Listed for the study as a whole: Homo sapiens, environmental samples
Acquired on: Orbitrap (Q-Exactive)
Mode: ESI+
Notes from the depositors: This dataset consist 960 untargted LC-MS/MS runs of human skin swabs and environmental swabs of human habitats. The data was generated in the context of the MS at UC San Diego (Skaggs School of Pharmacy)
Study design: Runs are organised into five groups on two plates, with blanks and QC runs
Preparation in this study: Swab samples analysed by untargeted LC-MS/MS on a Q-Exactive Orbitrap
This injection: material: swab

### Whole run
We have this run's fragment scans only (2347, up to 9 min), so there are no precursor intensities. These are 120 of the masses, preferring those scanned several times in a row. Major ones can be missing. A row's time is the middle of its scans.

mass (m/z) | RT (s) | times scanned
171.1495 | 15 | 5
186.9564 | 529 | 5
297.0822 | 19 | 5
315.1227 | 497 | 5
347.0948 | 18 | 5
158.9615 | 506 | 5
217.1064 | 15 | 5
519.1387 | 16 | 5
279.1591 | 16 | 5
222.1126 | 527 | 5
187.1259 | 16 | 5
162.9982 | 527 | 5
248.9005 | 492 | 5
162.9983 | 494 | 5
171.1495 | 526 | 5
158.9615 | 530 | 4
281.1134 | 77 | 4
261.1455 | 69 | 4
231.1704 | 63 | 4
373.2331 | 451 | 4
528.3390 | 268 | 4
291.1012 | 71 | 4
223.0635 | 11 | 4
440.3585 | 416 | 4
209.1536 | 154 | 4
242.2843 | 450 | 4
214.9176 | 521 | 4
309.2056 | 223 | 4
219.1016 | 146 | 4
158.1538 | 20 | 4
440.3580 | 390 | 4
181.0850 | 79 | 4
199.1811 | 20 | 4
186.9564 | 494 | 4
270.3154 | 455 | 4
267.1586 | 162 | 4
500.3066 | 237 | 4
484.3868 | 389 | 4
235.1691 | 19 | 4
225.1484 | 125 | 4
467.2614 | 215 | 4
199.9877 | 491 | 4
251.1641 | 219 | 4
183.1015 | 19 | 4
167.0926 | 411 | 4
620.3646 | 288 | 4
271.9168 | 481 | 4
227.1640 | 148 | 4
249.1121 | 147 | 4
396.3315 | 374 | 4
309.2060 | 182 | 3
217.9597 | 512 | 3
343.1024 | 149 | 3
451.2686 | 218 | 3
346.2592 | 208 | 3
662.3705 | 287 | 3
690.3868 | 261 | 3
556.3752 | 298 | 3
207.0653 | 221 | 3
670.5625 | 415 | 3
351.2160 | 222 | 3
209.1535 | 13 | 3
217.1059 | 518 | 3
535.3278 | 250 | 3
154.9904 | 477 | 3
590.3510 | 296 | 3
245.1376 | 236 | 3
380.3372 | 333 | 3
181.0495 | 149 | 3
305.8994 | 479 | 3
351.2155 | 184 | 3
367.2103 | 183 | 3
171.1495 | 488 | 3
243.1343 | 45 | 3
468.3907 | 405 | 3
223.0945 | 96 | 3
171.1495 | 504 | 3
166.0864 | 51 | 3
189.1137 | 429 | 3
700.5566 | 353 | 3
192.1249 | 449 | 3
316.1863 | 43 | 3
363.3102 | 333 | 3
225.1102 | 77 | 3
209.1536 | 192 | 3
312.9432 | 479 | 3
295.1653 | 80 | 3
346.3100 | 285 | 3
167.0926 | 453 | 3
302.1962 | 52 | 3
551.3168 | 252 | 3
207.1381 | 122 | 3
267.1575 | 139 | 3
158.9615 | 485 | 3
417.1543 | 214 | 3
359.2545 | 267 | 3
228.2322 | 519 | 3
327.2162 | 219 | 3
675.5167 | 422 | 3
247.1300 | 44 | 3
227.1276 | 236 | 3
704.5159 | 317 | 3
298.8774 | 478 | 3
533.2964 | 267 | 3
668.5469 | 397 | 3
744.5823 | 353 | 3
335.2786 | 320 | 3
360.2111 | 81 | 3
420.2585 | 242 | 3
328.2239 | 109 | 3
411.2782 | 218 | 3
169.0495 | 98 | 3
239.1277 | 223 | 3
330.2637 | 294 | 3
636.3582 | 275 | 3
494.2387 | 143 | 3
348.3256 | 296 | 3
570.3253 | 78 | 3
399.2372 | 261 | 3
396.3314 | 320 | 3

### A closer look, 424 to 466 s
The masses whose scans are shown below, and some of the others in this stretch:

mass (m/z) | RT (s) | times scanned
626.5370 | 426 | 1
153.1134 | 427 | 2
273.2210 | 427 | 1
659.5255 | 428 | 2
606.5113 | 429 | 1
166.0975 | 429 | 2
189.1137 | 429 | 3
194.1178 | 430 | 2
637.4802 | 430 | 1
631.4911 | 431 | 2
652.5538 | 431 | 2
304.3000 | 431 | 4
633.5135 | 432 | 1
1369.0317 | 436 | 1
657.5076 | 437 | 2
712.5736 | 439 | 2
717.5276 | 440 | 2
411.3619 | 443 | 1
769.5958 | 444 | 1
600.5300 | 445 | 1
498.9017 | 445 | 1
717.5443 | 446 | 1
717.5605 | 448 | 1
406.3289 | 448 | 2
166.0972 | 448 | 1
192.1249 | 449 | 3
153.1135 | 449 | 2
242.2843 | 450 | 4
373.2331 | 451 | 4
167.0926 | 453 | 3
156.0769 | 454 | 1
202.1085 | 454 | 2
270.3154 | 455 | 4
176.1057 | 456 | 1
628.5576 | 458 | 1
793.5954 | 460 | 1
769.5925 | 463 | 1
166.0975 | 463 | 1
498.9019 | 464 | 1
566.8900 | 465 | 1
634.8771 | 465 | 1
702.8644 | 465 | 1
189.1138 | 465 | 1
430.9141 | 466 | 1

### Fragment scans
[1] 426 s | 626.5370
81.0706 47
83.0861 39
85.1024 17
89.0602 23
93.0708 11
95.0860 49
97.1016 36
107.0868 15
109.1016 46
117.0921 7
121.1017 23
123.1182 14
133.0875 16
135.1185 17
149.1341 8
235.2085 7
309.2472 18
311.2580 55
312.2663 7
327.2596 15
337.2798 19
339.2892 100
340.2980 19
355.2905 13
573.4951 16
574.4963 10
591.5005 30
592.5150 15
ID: Neutral losses: H2O + NH3 to 591.5005. Low-mass fragments fit 121.1017 C9H13+, 109.1016 C8H13+, 97.1016 C7H13+, 95.0860 C7H11+, 89.0602 C4H9O2+, 83.0861 C6H11+, 81.0706 C6H9+. No confident formula. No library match. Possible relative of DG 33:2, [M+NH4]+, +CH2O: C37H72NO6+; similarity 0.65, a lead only.

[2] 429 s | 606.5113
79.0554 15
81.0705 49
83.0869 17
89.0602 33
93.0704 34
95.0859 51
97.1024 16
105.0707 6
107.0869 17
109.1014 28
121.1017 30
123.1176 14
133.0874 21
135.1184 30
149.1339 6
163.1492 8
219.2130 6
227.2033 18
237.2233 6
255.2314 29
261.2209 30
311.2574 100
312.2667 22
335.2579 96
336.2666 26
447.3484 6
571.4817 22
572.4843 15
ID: Best ion formula, uncertain: C37H68NO5+.
Peaks:
  81.0705 = C6H9+
  93.0704 = C7H9+
  95.0859 = C7H11+
  105.0707 = C8H9+
  109.1014 = C8H13+
  121.1017 = C9H13+
  123.1176 = C9H15+
  163.1492 = C12H19+
  255.2314 = C16H31O2+
  261.2209 = C18H29O+
  311.2574 = C19H35O3+
  335.2579 = C21H35O3+
  336.2666 = C21H36O3+•
  447.3484 = C28H47O4+

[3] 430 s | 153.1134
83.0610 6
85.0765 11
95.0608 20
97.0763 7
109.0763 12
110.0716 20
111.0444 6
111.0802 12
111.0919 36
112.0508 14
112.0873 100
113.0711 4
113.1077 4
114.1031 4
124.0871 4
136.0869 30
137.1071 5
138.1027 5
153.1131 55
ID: Composition C7H13N4+; not identified further.
Peaks:
  83.0610 = C4H7N2+ (loss of C3H6N2)
  85.0765 = C4H9N2+ (loss of C3H4N2)
  95.0608 = C5H7N2+ (loss of C2H6N2)
  97.0763 = C5H9N2+ (loss of C2H4N2)
  109.0763 = C6H9N2+ (loss of CH4N2)
  110.0716 = C5H8N3+ (loss of C2H5N)
  111.0919 = C6H11N2+ (loss of CH2N2)
  112.0873 = C5H10N3+ (loss of C2H3N)
  113.1077 = C6H13N2+ (loss of CN2)
  114.1031 = C5H12N3+ (loss of C2HN)
  124.0871 = C6H10N3+ (loss of CH3N)
  136.0869 = C7H10N3+ (loss of NH3)
  153.1131 = C7H13N4+ precursor

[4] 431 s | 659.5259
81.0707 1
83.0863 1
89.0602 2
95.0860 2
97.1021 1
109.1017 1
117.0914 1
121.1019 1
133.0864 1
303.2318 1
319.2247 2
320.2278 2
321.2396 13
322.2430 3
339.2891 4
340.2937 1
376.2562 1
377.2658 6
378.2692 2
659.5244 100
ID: Best ion formula, uncertain: C39H72NaO6+.
Peaks:
  81.0707 = C6H9+
  83.0863 = C6H11+
  95.0860 = C7H11+
  97.1021 = C7H13+
  109.1017 = C8H13+
  117.0914 = C6H13O2+
  121.1019 = C9H13+
  303.2318 = C20H31O2+
  319.2247 = C18H32NaO3+
  321.2396 = C18H34NaO3+
  339.2891 = C21H39O3+
  377.2658 = C21H38NaO4+
  659.5244 = C39H72NaO6+ precursor

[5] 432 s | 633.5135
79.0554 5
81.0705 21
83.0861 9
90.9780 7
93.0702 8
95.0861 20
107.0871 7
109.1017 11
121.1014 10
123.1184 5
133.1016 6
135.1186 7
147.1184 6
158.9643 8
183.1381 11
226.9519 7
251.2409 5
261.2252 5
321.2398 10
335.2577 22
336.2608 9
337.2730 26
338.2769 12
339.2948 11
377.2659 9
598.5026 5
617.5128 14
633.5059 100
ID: Low-mass fragments fit 133.1016 C10H13+, 121.1014 C9H13+, 109.1017 C8H13+, 95.0861 C7H11+, 93.0702 C7H9+, 83.0861 C6H11+, 81.0705 C6H9+. No confident formula. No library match.

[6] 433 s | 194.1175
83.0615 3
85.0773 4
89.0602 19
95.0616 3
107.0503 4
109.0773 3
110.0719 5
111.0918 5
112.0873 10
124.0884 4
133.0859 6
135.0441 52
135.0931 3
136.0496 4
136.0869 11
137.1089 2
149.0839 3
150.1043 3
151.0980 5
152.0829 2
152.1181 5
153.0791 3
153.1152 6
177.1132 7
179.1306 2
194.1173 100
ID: Best ion formula, uncertain: C11H16NO2+. This scan alone may not settle the call.
Ranked candidates for C11H16NO2 [M]+:
  (4-carboxyphenyl)methyl-trimethylazanium, C[N+](C)(C)Cc1ccc(C(=O)O)cc1 (0.16)
  none of these (0.84)
Peaks:
  107.0503 = C7H7O+ (loss of C4H9NO)
  135.0441 = C8H7O2+ (loss of C3H9N)
  194.1173 = C11H16NO2+ precursor

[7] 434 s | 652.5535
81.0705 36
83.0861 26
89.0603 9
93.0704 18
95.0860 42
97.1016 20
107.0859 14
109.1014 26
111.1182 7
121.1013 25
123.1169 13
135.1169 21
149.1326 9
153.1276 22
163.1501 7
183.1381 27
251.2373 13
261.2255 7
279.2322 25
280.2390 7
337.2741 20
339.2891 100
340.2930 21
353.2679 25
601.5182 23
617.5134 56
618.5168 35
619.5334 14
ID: Best ion formula, uncertain: C39H74NO6+.
Peaks:
  81.0705 = C6H9+
  83.0861 = C6H11+
  93.0704 = C7H9+
  95.0860 = C7H11+
  97.1016 = C7H13+
  107.0859 = C8H11+
  109.1014 = C8H13+
  121.1013 = C9H13+
  123.1169 = C9H15+
  135.1169 = C10H15+
  149.1326 = C11H17+
  153.1276 = C10H17O+
  183.1381 = C11H19O2+
  251.2373 = C17H31O+
  279.2322 = C18H31O2+
  337.2741 = C21H37O3+
  339.2891 = C21H39O3+
  353.2679 = C21H37O4+
  617.5134 = C39H69O5+ (loss of H2O + NH3)

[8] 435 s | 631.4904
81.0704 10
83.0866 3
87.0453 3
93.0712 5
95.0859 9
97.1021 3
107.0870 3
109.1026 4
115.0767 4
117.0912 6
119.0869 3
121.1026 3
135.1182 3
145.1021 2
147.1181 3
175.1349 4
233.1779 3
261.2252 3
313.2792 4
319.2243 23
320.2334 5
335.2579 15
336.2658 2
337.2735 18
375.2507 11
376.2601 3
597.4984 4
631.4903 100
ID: Best ion formula, uncertain: C37H68NaO6+.
Peaks:
  81.0704 = C6H9+
  95.0859 = C7H11+
  97.1021 = C7H13+
  117.0912 = C6H13O2+
  145.1021 = C11H13+
  319.2243 = C18H32NaO3+
  335.2579 = C21H35O3+
  337.2735 = C21H37O3+
  375.2507 = C21H36NaO4+
  631.4903 = C37H68NaO6+ precursor

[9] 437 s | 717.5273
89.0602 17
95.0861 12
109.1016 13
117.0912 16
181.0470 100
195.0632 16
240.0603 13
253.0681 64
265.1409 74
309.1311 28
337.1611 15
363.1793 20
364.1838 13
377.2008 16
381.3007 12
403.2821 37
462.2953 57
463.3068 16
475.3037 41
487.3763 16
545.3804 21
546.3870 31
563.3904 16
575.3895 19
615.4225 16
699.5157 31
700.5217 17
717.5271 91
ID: Neutral losses: H2O to 699.5157. Low-mass fragments fit 117.0912 C6H13O2+, 109.1016 C8H13+, 95.0861 C7H11+, 89.0602 C4H9O2+. No confident formula. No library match.

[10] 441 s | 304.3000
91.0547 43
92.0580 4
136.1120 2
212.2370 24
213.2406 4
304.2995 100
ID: Composition C21H38N+; not identified further. Class: Benzene and substituted derivatives.
Peaks:
  91.0547 = C7H7+
  136.1120 = C9H14N+
  212.2370 = C14H30N+ (loss of C7H8)
  304.2995 = C21H38N+ precursor

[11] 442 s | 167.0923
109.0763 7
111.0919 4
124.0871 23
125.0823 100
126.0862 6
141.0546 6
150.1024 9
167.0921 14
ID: Composition C7H11N4O+; not identified further. Class: Organonitrogen compounds.
Peaks:
  109.0763 = C6H9N2+ (loss of CH2N2O)
  111.0919 = C6H11N2+ (loss of CN2O)
  124.0871 = C6H10N3+ (loss of HNCO)
  125.0823 = C5H9N4+ (loss of C2H2O)
  167.0921 = C7H11N4O+ precursor

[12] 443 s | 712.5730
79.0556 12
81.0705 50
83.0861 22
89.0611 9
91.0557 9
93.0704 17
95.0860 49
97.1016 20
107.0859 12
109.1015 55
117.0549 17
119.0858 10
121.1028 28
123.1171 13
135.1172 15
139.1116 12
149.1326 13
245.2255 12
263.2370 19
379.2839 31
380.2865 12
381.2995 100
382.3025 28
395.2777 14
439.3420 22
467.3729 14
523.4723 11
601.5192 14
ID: Best ion formula, uncertain: C41H78NO8+.
Peaks:
  81.0705 = C6H9+
  83.0861 = C6H11+
  93.0704 = C7H9+
  95.0860 = C7H11+
  97.1016 = C7H13+
  107.0859 = C8H11+
  109.1015 = C8H13+
  117.0549 = C5H9O3+
  119.0858 = C9H11+
  123.1171 = C9H15+
  135.1172 = C10H15+
  139.1116 = C9H15O+
  149.1326 = C11H17+
  263.2370 = C18H31O+
  379.2839 = C23H39O4+
  381.2995 = C23H41O4+
  439.3420 = C26H47O5+
  467.3729 = C28H51O5+
  523.4723 = C33H63O4+
  601.5192 = C39H69O4+

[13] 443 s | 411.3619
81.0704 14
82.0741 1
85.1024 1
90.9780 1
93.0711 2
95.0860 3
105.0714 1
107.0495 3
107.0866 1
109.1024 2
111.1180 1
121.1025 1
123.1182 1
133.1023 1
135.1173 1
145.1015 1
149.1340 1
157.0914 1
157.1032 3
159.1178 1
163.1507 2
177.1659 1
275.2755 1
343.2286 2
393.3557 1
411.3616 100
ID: Best ion formula, uncertain: C29H47O+. This scan alone may not settle the call.
Ranked candidates for C29H46O [M+H]+:
  Stigmasta-3,5-dien-7-one, CCC(CCC(C)C1CCC2C3C(=O)C=C4C=CCCC4(C)C3CCC12C)C(C)C (0.25)
  CCC(CCC(C)C1CCC2C3CC=C4CC(=O)C=CC4(C)C3CCC12C)C(C)C (0.05)
  none of these (0.70)
Peaks:
  81.0704 = C6H9+
  95.0860 = C7H11+
  107.0495 = C7H7O+
  107.0866 = C8H11+
  133.1023 = C10H13+
  135.1173 = C10H15+
  145.1015 = C11H13+
  159.1178 = C12H15+
  411.3616 = C29H47O+ precursor

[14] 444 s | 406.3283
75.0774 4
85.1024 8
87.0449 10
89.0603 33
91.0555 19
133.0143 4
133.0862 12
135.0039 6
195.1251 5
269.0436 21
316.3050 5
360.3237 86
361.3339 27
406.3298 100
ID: Likely formula C23H45NO3 ([M+Na]+, ion C23H45NNaO3+). This scan alone may not settle the call.
Ranked candidates for C23H45NO3 [M+Na]+:
  Serinolamide A, CCCCCCCCCCCCCC=CCCC(=O)N(C)C(CO)COC (0.26)
  11-(dodecanoylamino)undecanoic acid, CCCCCCCCCCCC(=O)NCCCCCCCCCCC(=O)O (0.03)
  none of these (0.71)
Peaks:
  87.0449 = C4H7O2+
  360.3237 = C22H43NNaO+ (loss of CH2O2)
  406.3298 = C23H45NNaO3+ precursor

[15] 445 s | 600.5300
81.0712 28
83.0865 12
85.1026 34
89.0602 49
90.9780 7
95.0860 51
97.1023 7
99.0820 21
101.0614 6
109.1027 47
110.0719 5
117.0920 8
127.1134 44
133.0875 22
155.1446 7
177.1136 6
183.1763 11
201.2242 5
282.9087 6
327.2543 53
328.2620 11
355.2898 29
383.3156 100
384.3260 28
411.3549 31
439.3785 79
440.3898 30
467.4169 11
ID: Low-mass fragments fit 95.0860 C7H11+, 89.0602 C4H9O2+. No confident formula. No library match.

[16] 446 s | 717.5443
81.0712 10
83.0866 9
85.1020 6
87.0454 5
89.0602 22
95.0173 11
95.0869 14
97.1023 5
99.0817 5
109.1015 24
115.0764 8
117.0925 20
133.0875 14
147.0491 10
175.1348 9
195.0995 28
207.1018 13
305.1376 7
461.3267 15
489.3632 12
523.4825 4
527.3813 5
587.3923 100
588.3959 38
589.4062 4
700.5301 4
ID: Low-mass fragments fit 109.1015 C8H13+, 89.0602 C4H9O2+. No confident formula. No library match.

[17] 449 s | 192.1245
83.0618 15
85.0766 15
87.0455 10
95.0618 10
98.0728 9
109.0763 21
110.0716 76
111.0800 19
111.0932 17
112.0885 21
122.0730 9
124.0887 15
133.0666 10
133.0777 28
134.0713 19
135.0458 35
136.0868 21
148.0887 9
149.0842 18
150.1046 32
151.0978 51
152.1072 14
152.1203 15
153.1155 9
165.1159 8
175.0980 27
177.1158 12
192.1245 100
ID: Composition C9H14N5+; not identified further. This scan alone may not settle the call.

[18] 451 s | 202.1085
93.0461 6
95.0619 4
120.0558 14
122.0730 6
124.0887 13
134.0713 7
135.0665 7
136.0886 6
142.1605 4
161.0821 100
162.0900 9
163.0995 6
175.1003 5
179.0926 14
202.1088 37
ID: Composition C10H12N5+; not identified further. This ion alone may not settle the call.
Peaks:
  120.0558 = C6H6N3+ (loss of C4H6N2)
  134.0713 = C7H8N3+ (loss of C3H4N2)
  135.0665 = C6H7N4+ (loss of C4H5N)
  161.0821 = C8H9N4+ (loss of C2H3N)
  202.1088 = C10H12N5+ precursor

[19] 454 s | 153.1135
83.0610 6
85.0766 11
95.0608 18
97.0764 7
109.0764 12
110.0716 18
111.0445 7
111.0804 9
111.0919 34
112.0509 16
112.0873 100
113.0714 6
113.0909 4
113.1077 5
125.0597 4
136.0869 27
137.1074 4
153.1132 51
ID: Composition C7H13N4+; not identified further.
Peaks:
  83.0610 = C4H7N2+ (loss of C3H6N2)
  85.0766 = C4H9N2+ (loss of C3H4N2)
  95.0608 = C5H7N2+ (loss of C2H6N2)
  97.0764 = C5H9N2+ (loss of C2H4N2)
  109.0764 = C6H9N2+ (loss of CH4N2)
  110.0716 = C5H8N3+ (loss of C2H5N)
  111.0919 = C6H11N2+ (loss of CH2N2)
  112.0873 = C5H10N3+ (loss of C2H3N)
  113.1077 = C6H13N2+ (loss of CN2)
  136.0869 = C7H10N3+ (loss of NH3)
  153.1132 = C7H13N4+ precursor

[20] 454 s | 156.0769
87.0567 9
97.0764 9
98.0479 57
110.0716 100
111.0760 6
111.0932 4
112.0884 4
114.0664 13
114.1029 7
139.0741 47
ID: Likely formula C6H9N3O2 ([M+H]+, ion C6H10N3O2+).
Peaks:
  97.0764 = C5H9N2+ (loss of CHNO2)
  110.0716 = C5H8N3+ (loss of CH2O2)
  114.0664 = C4H8N3O+ (loss of C2H2O)
  139.0741 = C6H9N3O+•

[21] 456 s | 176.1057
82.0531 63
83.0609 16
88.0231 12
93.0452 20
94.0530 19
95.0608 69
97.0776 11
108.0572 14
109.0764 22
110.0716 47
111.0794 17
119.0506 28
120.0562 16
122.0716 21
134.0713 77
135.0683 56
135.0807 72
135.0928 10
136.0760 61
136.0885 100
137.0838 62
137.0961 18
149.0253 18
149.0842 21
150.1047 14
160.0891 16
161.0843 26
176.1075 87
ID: Low-mass fragments fit 137.0961 C9H13O+, 136.0760 C8H10NO+, 135.0807 C9H11O+, 134.0713 C7H8N3+, 122.0716 C6H8N3+, 110.0716 C5H8N3+, 109.0764 C6H9N2+. No confident formula. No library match.

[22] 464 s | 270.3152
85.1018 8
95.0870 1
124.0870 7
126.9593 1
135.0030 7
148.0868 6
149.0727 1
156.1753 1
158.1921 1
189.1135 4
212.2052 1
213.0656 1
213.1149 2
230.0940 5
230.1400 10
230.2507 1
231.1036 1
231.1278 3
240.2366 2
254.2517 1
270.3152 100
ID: Best ion formula, uncertain: C18H40N+.

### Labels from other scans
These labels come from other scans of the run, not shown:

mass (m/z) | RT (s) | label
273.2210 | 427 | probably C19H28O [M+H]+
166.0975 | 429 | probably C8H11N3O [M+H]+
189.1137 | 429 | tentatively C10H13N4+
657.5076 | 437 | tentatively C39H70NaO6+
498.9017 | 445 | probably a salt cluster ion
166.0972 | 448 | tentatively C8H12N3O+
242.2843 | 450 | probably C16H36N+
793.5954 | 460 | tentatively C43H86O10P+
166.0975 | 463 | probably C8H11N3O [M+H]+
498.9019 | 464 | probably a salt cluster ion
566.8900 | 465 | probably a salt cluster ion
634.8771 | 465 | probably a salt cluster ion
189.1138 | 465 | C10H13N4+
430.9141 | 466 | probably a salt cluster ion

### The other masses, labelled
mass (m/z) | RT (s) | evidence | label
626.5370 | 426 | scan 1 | unlabelled
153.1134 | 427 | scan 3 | C7H13N4+
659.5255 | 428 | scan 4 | tentatively C39H72NaO6+
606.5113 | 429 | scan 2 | tentatively C37H68NO5+
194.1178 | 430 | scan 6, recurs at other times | tentatively C11H16NO2+ (perhaps background, or a peak's tail)
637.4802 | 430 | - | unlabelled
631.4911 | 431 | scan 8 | tentatively C37H68NaO6+
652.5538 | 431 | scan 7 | tentatively C39H74NO6+
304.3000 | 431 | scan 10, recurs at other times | C21H38N+ (perhaps background, or a peak's tail)
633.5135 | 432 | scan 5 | unlabelled
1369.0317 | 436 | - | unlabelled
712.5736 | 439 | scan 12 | tentatively C41H78NO8+
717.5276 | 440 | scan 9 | unlabelled
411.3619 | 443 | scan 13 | tentatively C29H47O+
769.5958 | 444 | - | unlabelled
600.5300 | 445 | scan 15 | unlabelled
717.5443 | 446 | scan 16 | unlabelled
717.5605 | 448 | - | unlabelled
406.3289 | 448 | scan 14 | probably C23H45NO3 [M+Na]+
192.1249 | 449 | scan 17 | probably C9H14N5+
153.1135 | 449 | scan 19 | C7H13N4+
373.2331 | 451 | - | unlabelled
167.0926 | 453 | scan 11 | C7H11N4O+
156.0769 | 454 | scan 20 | probably C6H9N3O2 [M+H]+
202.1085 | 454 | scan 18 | probably C10H12N5+
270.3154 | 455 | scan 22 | tentatively C18H40N+
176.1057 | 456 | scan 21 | unlabelled
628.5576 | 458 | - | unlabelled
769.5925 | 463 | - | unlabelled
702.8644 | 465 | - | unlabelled